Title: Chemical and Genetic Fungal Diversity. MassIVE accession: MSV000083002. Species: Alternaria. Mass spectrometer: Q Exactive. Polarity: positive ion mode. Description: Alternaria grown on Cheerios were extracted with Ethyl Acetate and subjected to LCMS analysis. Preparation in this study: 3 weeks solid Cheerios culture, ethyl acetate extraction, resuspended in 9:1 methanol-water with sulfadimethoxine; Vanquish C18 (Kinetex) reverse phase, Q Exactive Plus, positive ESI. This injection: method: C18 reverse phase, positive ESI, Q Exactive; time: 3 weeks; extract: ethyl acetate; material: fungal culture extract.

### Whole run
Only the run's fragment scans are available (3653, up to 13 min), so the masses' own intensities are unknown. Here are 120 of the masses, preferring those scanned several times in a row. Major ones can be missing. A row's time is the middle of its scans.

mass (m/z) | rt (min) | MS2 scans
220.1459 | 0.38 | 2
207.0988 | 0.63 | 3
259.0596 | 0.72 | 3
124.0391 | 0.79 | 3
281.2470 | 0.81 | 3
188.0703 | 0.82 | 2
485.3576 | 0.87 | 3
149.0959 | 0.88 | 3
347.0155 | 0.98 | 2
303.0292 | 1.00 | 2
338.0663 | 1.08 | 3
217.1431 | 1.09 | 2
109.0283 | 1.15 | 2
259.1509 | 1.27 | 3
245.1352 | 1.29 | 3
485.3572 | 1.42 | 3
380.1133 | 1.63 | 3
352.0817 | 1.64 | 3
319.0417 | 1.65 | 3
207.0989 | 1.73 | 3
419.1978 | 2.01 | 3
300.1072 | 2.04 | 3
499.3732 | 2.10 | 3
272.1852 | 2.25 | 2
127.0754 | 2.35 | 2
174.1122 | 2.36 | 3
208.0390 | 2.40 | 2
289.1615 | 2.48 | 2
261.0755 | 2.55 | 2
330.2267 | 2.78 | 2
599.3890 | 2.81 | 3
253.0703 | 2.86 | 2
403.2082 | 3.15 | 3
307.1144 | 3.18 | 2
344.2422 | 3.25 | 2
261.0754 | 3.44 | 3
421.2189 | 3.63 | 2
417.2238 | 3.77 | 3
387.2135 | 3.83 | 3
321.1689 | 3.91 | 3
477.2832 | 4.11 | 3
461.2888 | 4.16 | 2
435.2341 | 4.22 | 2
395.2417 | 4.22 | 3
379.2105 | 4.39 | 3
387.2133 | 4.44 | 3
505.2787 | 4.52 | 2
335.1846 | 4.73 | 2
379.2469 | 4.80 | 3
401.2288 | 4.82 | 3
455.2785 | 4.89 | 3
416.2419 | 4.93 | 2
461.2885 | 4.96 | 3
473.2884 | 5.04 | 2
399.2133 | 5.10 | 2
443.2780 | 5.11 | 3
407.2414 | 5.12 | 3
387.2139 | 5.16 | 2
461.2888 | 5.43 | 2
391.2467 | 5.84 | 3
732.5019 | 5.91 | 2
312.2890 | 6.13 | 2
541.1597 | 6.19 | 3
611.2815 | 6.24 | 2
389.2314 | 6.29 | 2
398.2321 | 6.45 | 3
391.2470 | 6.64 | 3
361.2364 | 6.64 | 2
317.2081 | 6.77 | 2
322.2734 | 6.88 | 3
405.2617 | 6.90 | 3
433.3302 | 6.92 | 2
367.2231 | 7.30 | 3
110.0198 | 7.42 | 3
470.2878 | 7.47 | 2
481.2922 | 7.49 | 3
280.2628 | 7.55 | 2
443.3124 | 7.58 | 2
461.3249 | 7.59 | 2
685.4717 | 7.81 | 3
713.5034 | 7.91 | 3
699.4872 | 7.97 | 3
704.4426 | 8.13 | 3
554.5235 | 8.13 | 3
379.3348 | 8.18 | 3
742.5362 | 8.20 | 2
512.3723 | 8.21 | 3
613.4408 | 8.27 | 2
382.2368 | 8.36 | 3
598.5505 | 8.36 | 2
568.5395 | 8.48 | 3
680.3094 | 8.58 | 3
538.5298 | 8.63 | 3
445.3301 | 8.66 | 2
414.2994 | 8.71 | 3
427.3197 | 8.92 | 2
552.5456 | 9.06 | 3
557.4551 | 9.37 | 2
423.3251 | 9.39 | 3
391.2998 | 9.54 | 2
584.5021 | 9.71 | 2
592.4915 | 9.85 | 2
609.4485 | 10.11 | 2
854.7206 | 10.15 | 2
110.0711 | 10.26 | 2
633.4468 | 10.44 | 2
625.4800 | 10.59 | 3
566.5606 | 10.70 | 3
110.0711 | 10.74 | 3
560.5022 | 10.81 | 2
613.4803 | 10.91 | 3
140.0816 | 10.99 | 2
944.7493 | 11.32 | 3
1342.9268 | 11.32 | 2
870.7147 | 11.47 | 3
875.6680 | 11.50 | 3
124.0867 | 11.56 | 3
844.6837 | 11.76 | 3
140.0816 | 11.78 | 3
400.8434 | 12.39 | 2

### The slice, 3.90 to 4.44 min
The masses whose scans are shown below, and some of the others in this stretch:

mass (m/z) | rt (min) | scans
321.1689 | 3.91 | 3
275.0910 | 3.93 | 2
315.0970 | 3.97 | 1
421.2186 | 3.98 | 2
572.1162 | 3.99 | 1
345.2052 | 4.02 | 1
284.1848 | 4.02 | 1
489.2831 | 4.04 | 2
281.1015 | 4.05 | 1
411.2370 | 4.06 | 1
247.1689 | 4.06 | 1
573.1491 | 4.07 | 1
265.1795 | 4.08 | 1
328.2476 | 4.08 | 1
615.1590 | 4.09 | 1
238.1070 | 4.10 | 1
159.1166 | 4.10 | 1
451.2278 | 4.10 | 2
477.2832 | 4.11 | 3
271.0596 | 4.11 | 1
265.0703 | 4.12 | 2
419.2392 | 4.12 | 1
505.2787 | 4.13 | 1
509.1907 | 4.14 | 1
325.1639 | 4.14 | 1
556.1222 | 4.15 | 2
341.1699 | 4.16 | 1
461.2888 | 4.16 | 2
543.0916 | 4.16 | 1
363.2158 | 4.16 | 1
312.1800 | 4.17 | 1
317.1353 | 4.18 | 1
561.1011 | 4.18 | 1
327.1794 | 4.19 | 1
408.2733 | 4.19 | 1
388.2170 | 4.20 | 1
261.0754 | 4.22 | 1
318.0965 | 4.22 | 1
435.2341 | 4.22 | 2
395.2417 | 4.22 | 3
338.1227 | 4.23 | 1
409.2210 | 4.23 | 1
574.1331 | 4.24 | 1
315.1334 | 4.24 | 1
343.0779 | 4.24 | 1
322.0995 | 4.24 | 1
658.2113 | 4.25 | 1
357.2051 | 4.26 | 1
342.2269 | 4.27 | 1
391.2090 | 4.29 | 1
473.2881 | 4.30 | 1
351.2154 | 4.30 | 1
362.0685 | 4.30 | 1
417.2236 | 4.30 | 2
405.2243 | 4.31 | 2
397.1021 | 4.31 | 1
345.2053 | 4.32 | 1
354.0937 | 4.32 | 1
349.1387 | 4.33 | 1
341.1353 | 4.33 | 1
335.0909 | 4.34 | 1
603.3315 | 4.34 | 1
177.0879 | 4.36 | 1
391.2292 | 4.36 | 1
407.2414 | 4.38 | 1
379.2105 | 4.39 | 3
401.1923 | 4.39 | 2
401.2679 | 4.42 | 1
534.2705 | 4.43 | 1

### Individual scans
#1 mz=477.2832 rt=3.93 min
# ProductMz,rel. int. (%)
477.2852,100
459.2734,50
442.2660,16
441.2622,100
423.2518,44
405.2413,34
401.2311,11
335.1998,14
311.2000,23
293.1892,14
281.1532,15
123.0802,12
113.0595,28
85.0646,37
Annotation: Composition C27H41O7+; not identified further.
Peak formulas, by exact mass: m/z 85.0646 C5H9O+; m/z 113.0595 C6H9O2+; m/z 123.0802 C8H11O+; m/z 311.2000 C21H27O2+; m/z 401.2311 C24H33O5+ (loss of C3H8O2); m/z 405.2413 C27H33O3+; m/z 423.2518 C27H35O4+ (loss of 3 H2O); m/z 441.2622 C27H37O5+ (loss of 2 H2O); m/z 459.2734 C27H39O6+ (loss of H2O); m/z 477.2852 C27H41O7+ precursor

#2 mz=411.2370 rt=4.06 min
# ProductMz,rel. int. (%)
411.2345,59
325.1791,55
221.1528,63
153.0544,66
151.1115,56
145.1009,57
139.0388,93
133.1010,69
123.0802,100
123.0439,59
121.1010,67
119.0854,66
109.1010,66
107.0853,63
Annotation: Composition C22H35O7+; not identified further.
Peak formulas, by exact mass: m/z 107.0853 C8H11+; m/z 109.1010 C8H13+; m/z 119.0854 C9H11+; m/z 123.0439 C7H7O2+; m/z 123.0802 C8H11O+; m/z 133.1010 C10H13+; m/z 139.0388 C7H7O3+; m/z 145.1009 C11H13+; m/z 151.1115 C10H15O+; m/z 153.0544 C8H9O3+; m/z 221.1528 C14H21O2+; m/z 325.1791 C21H25O3+; m/z 411.2345 C22H35O7+ precursor

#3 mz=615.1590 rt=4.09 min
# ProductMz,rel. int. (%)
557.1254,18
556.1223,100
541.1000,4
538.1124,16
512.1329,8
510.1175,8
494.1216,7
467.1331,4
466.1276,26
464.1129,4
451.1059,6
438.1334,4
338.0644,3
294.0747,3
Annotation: Formula candidates: C32H27N2O11+ 0.19.

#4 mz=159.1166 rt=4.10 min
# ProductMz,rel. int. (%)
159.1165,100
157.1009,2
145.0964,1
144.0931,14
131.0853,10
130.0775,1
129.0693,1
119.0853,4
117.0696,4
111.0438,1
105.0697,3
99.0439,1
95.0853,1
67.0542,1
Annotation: Composition C12H15+; not identified further.
Peak formulas, by exact mass: m/z 67.0542 C5H7+ (loss of C7H8); m/z 95.0853 C7H11+ (loss of C5H4); m/z 105.0697 C8H9+ (loss of C4H6); m/z 117.0696 C9H9+ (loss of C3H6); m/z 119.0853 C9H11+ (loss of C3H4); m/z 129.0693 C10H9+ (loss of C2H6); m/z 131.0853 C10H11+ (loss of C2H4); m/z 144.0931 C11H12+•; m/z 159.1165 C12H15+ precursor

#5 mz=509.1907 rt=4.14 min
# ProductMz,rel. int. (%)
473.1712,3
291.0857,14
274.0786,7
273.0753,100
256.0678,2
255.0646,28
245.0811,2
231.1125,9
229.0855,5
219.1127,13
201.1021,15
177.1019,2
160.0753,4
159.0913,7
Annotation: Formula candidates: C27H29N2O8+ 0.62. Under C27H29N2O8+: fragments: 291.0857 C15H15O6+, 273.0753 C15H13O5+, 255.0646 C15H11O4+, 231.1125 C13H15N2O2+, 229.0855 C14H13O3+, 219.1127 C12H15N2O2+, 201.1021 C12H13N2O+, 160.0753 C10H10NO+, 159.0913 C10H11N2+.

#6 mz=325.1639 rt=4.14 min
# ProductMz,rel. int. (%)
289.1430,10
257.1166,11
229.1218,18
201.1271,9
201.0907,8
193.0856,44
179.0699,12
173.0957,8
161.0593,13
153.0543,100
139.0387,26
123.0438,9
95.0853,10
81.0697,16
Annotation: Likely formula C17H24O6 ([M+H]+, ion C17H25O6+).
Peak formulas, by exact mass: m/z 81.0697 C6H9+; m/z 95.0853 C7H11+; m/z 123.0438 C7H7O2+; m/z 139.0387 C7H7O3+; m/z 153.0543 C8H9O3+; m/z 161.0593 C10H9O2+; m/z 173.0957 C12H13O+; m/z 179.0699 C10H11O3+; m/z 193.0856 C11H13O3+; m/z 201.1271 C14H17O+; m/z 229.1218 C15H17O2+; m/z 257.1166 C16H17O3+; m/z 289.1430 C17H21O4+ (loss of 2 H2O)

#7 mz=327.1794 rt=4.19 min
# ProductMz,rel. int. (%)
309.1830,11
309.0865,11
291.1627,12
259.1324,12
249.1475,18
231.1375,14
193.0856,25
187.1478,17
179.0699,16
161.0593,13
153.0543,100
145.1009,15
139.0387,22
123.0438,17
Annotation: Likely formula C17H26O6 ([M+H]+, ion C17H27O6+).
Peak formulas, by exact mass: m/z 123.0438 C7H7O2+; m/z 139.0387 C7H7O3+; m/z 145.1009 C11H13+; m/z 153.0543 C8H9O3+; m/z 161.0593 C10H9O2+; m/z 179.0699 C10H11O3+; m/z 187.1478 C14H19+; m/z 193.0856 C11H13O3+; m/z 231.1375 C15H19O2+; m/z 249.1475 C15H21O3+ (loss of C2H6O3); m/z 259.1324 C16H19O3+

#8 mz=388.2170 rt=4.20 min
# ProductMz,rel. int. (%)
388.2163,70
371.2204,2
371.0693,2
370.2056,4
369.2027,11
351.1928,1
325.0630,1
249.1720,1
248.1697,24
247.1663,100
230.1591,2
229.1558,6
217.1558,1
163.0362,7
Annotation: Likely formula C21H32O5 ([M+Na]+, ion C21H32NaO5+). What was isolated is the M+1 isotope of that ion.

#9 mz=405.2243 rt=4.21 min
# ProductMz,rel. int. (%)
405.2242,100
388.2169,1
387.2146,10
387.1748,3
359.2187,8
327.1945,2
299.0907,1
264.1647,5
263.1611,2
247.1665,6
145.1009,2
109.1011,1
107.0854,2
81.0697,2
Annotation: Tentative composition C21H34NaO6+.
Peak formulas, by exact mass: m/z 81.0697 C6H9+; m/z 107.0854 C8H11+; m/z 109.1011 C8H13+; m/z 145.1009 C11H13+; m/z 247.1665 C14H24NaO2+; m/z 263.1611 C14H24NaO3+; m/z 327.1945 C21H27O3+; m/z 359.2187 C20H32NaO4+ (loss of CH2O2); m/z 387.2146 C21H32NaO5+ (loss of H2O); m/z 405.2242 C21H34NaO6+ precursor

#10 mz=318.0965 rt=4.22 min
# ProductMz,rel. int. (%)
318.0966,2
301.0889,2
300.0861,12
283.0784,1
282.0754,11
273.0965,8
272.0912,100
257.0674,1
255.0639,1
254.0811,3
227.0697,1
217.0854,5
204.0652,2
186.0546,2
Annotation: Likely formula C16H15NO6 ([M+H]+, ion C16H16NO6+).
Peak formulas, by exact mass: m/z 217.0854 C13H13O3+; m/z 272.0912 C15H14NO4+ (loss of CH2O2); m/z 282.0754 C16H12NO4+ (loss of 2 H2O); m/z 300.0861 C16H14NO5+ (loss of H2O); m/z 318.0966 C16H16NO6+ precursor

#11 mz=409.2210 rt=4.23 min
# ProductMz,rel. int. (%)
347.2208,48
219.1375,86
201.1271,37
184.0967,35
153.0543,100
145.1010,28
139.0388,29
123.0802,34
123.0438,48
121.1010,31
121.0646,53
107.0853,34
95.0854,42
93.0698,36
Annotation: Likely formula C22H32O7 ([M+H]+, ion C22H33O7+).
Peak formulas, by exact mass: m/z 93.0698 C7H9+; m/z 95.0854 C7H11+; m/z 107.0853 C8H11+; m/z 121.0646 C8H9O+; m/z 123.0438 C7H7O2+; m/z 123.0802 C8H11O+; m/z 139.0388 C7H7O3+; m/z 145.1010 C11H13+; m/z 153.0543 C8H9O3+; m/z 201.1271 C14H17O+; m/z 219.1375 C14H19O2+; m/z 347.2208 C21H31O4+ (loss of CH2O3)

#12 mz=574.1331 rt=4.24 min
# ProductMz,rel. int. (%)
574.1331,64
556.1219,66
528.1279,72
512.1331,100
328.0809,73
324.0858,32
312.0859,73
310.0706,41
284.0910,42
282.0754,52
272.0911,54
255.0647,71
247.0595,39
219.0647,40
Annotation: Composition C30H24NO11+; not identified further.
Peak formulas, by exact mass: m/z 219.0647 C12H11O4+; m/z 247.0595 C13H11O5+; m/z 255.0647 C15H11O4+; m/z 272.0911 C15H14NO4+; m/z 282.0754 C16H12NO4+; m/z 284.0910 C16H14NO4+; m/z 310.0706 C17H12NO5+; m/z 312.0859 C17H14NO5+; m/z 324.0858 C18H14NO5+; m/z 328.0809 C17H14NO6+; m/z 512.1331 C29H22NO8+ (loss of CH2O3); m/z 528.1279 C29H22NO9+ (loss of CH2O2); m/z 556.1219 C30H22NO10+ (loss of H2O); m/z 574.1331 C30H24NO11+ precursor

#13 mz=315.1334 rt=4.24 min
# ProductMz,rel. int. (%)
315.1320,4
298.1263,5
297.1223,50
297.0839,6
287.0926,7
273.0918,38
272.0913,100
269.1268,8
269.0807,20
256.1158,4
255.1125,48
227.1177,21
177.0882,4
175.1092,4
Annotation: Composition C17H19N2O4+; not identified further. This scan alone may not settle the call.
Peak formulas, by exact mass: m/z 227.1177 C14H15N2O+ (loss of C3H4O3); m/z 255.1125 C15H15N2O2+ (loss of C2H4O2); m/z 269.0807 C16H13O4+ (loss of CH6N2); m/z 272.0913 C15H14NO4+ (loss of C2H5N); m/z 297.1223 C17H17N2O3+ (loss of H2O); m/z 315.1320 C17H19N2O4+ precursor

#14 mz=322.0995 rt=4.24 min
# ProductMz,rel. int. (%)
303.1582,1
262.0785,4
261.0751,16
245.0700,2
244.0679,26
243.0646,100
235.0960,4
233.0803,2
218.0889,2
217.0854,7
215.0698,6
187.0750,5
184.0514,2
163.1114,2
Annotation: Tentative composition C16H17O7+. What was isolated is the M+1 isotope of that ion.

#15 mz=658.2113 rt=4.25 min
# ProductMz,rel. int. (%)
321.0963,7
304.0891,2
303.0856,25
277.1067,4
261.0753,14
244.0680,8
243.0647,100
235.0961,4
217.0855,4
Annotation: Composition C32H36NO14+; not identified further. This ion alone may not settle the call.
Peak formulas, by exact mass: m/z 217.0855 C13H13O3+; m/z 243.0647 C14H11O4+; m/z 261.0753 C14H13O5+; m/z 303.0856 C16H15O6+; m/z 321.0963 C16H17O7+

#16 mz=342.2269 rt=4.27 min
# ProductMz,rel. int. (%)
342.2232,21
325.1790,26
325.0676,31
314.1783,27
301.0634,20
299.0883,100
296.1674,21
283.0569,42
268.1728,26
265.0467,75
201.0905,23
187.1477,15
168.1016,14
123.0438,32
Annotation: Tentative composition C18H32NO5+. This scan alone may not settle the call. Some main peaks are unassigned, so the spectrum may be mixed.

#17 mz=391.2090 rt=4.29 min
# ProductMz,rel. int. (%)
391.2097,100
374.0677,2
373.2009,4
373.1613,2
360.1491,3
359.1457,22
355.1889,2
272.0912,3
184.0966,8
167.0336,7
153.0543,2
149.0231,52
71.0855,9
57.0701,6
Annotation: Likely formula C22H30O6 ([M+H]+, ion C22H31O6+).
Peak formulas, by exact mass: m/z 57.0701 C4H9+; m/z 71.0855 C5H11+; m/z 149.0231 C8H5O3+; m/z 153.0543 C8H9O3+; m/z 167.0336 C8H7O4+; m/z 355.1889 C22H27O4+ (loss of 2 H2O); m/z 373.2009 C22H29O5+ (loss of H2O); m/z 391.2097 C22H31O6+ precursor

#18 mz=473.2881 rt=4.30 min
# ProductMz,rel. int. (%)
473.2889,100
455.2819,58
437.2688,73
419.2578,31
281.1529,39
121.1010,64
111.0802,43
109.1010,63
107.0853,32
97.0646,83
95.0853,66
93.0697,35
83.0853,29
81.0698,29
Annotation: Tentative composition C28H41O6+.
Peak formulas, by exact mass: m/z 81.0698 C6H9+; m/z 83.0853 C6H11+; m/z 93.0697 C7H9+; m/z 95.0853 C7H11+; m/z 97.0646 C6H9O+; m/z 107.0853 C8H11+; m/z 109.1010 C8H13+; m/z 111.0802 C7H11O+; m/z 281.1529 C19H21O2+; m/z 419.2578 C28H35O3+ (loss of 3 H2O); m/z 437.2688 C28H37O4+ (loss of 2 H2O); m/z 473.2889 C28H41O6+ precursor

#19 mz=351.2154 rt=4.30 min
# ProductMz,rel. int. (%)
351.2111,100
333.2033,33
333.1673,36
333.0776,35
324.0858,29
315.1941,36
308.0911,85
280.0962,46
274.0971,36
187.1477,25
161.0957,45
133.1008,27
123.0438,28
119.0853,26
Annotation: Neutral losses: 2 H2O to 315.1941. Small ions: 133.1008 C10H13+, 123.0438 C7H7O2+, 119.0853 C9H11+.

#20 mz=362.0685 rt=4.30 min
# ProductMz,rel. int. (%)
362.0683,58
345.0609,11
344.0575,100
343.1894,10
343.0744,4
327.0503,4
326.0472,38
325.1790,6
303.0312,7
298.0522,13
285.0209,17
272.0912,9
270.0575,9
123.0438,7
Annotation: Likely formula C17H15NO6S ([M+H]+, ion C17H16NO6S+).
Peak formulas, by exact mass: m/z 123.0438 C7H7O2+; m/z 270.0575 C15H12NO2S+ (loss of C2H4O4); m/z 272.0912 C15H14NO4+ (loss of C2H2O2S); m/z 285.0209 C15H9O4S+ (loss of C2H7NO2); m/z 298.0522 C16H12NO3S+ (loss of CH2O2 + H2O); m/z 303.0312 C15H11O5S+ (loss of C2H5NO); m/z 326.0472 C17H12NO4S+ (loss of 2 H2O); m/z 344.0575 C17H14NO5S+ (loss of H2O); m/z 362.0683 C17H16NO6S+ precursor

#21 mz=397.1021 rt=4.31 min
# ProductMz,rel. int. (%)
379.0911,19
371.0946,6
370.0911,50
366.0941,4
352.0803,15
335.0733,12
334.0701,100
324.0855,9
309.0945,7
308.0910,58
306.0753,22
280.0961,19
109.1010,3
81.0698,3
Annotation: Likely formula C20H16N2O7 ([M+H]+, ion C20H17N2O7+).
Peak formulas, by exact mass: m/z 280.0961 C17H14NO3+; m/z 306.0753 C18H12NO4+ (loss of C2H5NO3); m/z 308.0910 C18H14NO4+ (loss of C2H3NO3); m/z 324.0855 C18H14NO5+ (loss of C2H3NO2); m/z 334.0701 C19H12NO5+ (loss of CH5NO2); m/z 352.0803 C19H14NO6+ (loss of CH3NO); m/z 370.0911 C19H16NO7+ (loss of HCN); m/z 379.0911 C20H15N2O6+ (loss of H2O)

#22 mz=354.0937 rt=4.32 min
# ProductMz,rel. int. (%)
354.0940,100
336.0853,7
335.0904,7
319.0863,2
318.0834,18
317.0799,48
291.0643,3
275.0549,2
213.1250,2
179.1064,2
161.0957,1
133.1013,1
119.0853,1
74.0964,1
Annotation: Tentative composition C17H17NNaO6+. This scan alone may not settle the call.

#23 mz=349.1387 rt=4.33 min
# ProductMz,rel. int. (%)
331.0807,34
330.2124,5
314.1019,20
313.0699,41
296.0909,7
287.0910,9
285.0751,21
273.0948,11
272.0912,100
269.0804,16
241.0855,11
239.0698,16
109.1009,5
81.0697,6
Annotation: Tentative composition C17H21N2O6+.
Peak formulas, by exact mass: m/z 81.0697 C6H9+; m/z 109.1009 C8H13+; m/z 239.0698 C15H11O3+; m/z 241.0855 C15H13O3+; m/z 269.0804 C16H13O4+; m/z 272.0912 C15H14NO4+ (loss of C2H7NO2); m/z 285.0751 C16H13O5+; m/z 287.0910 C16H15O5+ (loss of CH6N2O); m/z 296.0909 C17H14NO4+ (loss of 2 H2O + NH3); m/z 314.1019 C17H16NO5+ (loss of H2O + NH3)

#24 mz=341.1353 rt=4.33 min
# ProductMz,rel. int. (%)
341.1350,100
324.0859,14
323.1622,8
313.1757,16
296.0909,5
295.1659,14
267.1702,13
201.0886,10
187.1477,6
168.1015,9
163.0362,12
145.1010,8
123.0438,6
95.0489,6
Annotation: Small ions: 145.1010 C11H13+, 123.0438 C7H7O2+, 95.0489 C6H7O+.

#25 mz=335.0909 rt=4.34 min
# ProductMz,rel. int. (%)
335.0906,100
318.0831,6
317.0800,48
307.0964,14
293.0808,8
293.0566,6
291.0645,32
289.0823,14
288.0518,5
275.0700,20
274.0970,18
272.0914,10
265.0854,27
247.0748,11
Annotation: Likely formula C20H14O5 ([M+H]+, ion C20H15O5+).
Peak formulas, by exact mass: m/z 247.0748 C17H11O2+ (loss of C3H4O3); m/z 265.0854 C17H13O3+ (loss of C3H2O2); m/z 275.0700 C18H11O3+ (loss of C2H4O2); m/z 291.0645 C18H11O4+ (loss of C2H4O); m/z 293.0808 C18H13O4+ (loss of C2H2O); m/z 307.0964 C19H15O4+ (loss of CO); m/z 317.0800 C20H13O4+ (loss of H2O); m/z 335.0906 C20H15O5+ precursor

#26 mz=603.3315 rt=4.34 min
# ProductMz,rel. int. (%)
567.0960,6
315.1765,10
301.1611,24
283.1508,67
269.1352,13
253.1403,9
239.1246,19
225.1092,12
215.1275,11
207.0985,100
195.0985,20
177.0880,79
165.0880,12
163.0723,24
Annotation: Not annotated.

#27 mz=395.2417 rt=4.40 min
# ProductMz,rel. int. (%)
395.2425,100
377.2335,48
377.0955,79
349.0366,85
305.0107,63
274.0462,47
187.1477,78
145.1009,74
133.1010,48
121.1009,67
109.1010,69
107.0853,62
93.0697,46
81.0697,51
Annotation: Likely formula C22H34O6 ([M+H]+, ion C22H35O6+).
Candidates for C22H34O6 [M+H]+, with the chance of each: 0.14 Guignardone W, COC1CC(O)C2=C(CC3C(C(C)=CCC(O)C(C)(C)O)CCC3(C)O2)C1=O; 0.86 something else
Peak formulas, by exact mass: m/z 81.0697 C6H9+; m/z 93.0697 C7H9+; m/z 107.0853 C8H11+; m/z 109.1010 C8H13+; m/z 133.1010 C10H13+; m/z 145.1009 C11H13+; m/z 187.1477 C14H19+; m/z 395.2425 C22H35O6+ precursor

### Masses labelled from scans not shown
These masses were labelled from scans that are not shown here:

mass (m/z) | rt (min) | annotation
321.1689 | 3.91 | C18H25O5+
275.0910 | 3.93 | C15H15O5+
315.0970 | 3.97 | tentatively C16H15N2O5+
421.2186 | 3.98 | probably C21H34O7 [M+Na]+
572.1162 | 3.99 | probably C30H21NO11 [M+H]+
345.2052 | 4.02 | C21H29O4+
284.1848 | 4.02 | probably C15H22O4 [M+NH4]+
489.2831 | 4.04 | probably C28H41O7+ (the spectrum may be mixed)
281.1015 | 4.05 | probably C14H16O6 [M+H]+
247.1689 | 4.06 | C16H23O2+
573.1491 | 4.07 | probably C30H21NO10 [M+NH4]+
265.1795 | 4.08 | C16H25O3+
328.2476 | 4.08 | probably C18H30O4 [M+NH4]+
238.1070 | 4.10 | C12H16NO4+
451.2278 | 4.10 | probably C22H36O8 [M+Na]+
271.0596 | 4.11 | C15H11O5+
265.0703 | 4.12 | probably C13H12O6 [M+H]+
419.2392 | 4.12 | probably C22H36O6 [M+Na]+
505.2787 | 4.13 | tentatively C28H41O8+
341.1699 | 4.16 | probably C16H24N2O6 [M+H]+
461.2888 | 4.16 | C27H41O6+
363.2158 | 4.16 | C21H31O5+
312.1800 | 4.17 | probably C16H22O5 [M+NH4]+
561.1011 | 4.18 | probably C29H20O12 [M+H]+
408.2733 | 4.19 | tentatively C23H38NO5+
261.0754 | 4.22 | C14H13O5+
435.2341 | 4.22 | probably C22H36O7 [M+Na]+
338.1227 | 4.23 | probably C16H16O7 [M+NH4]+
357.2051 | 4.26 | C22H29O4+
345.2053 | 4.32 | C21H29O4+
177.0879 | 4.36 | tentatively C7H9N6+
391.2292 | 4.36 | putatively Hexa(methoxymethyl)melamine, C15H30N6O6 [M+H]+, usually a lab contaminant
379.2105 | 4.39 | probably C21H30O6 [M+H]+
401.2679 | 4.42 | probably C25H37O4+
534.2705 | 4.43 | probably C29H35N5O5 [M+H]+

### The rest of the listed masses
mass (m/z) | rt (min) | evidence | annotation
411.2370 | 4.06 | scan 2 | C22H35O7+
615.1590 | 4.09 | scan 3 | not assigned
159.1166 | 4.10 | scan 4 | C12H15+
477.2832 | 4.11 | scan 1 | C27H41O7+
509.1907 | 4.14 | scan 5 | not assigned
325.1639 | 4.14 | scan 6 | probably C17H24O6 [M+H]+
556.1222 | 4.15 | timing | probably [M+H]+ of the molecule that gives 573.1491 (C30H21NO10)
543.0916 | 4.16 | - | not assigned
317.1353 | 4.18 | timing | probably [M+Na]+ of the molecule that gives 312.1800 (C16H22O5)
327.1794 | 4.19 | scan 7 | probably C17H26O6 [M+H]+
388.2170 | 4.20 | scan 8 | perhaps an isotope peak of C21H32NaO5+
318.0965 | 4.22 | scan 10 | probably C16H15NO6 [M+H]+
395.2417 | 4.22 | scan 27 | probably C22H34O6 [M+H]+
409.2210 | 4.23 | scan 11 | probably C22H32O7 [M+H]+
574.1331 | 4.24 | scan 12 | C30H24NO11+
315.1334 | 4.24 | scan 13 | probably C17H19N2O4+
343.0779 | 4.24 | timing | probably [M+Na]+ of the molecule that gives 338.1227 (C16H16O7)
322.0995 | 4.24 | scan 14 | perhaps an isotope peak of C16H17O7+
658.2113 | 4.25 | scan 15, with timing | probably [2M+NH4]+ of the molecule that gives 338.1227 (C16H16O7)
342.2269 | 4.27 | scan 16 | tentatively C18H32NO5+ (the spectrum may be mixed)
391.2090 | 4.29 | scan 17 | probably C22H30O6 [M+H]+
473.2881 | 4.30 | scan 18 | tentatively C28H41O6+
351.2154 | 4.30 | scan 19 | not assigned
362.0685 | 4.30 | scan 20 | probably C17H15NO6S [M+H]+
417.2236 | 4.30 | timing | probably [M+Na]+ of the molecule that gives 395.2417 (C22H34O6)
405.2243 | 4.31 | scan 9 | tentatively C21H34NaO6+
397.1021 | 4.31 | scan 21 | probably C20H16N2O7 [M+H]+
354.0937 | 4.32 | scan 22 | tentatively C17H17NNaO6+
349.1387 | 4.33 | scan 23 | tentatively C17H21N2O6+
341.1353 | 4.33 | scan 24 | not assigned
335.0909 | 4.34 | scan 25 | probably C20H14O5 [M+H]+
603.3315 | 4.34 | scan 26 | not assigned
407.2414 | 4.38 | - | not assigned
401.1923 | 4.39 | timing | probably [M+Na]+ of the molecule that gives 379.2105 (C21H30O6)

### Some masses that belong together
- At 4.07 min, 2 masses probably come from one molecule, C30H21NO10: 573.1491 [M+NH4]+ and 556.1222 [M+H]+.
- At 4.17 min, 2 masses probably come from one molecule, C16H22O5: 312.1800 [M+NH4]+ and 317.1353 [M+Na]+.
- At 4.22 min, 2 masses probably come from one molecule, C22H34O6: 395.2417 [M+H]+ and 417.2236 [M+Na]+.
- At 4.23 min, 3 masses probably come from one molecule, C16H16O7: 338.1227 [M+NH4]+, 343.0779 [M+Na]+ and 658.2113 [2M+NH4]+.
- At 4.39 min, 2 masses probably come from one molecule, C21H30O6: 379.2105 [M+H]+ and 401.1923 [M+Na]+.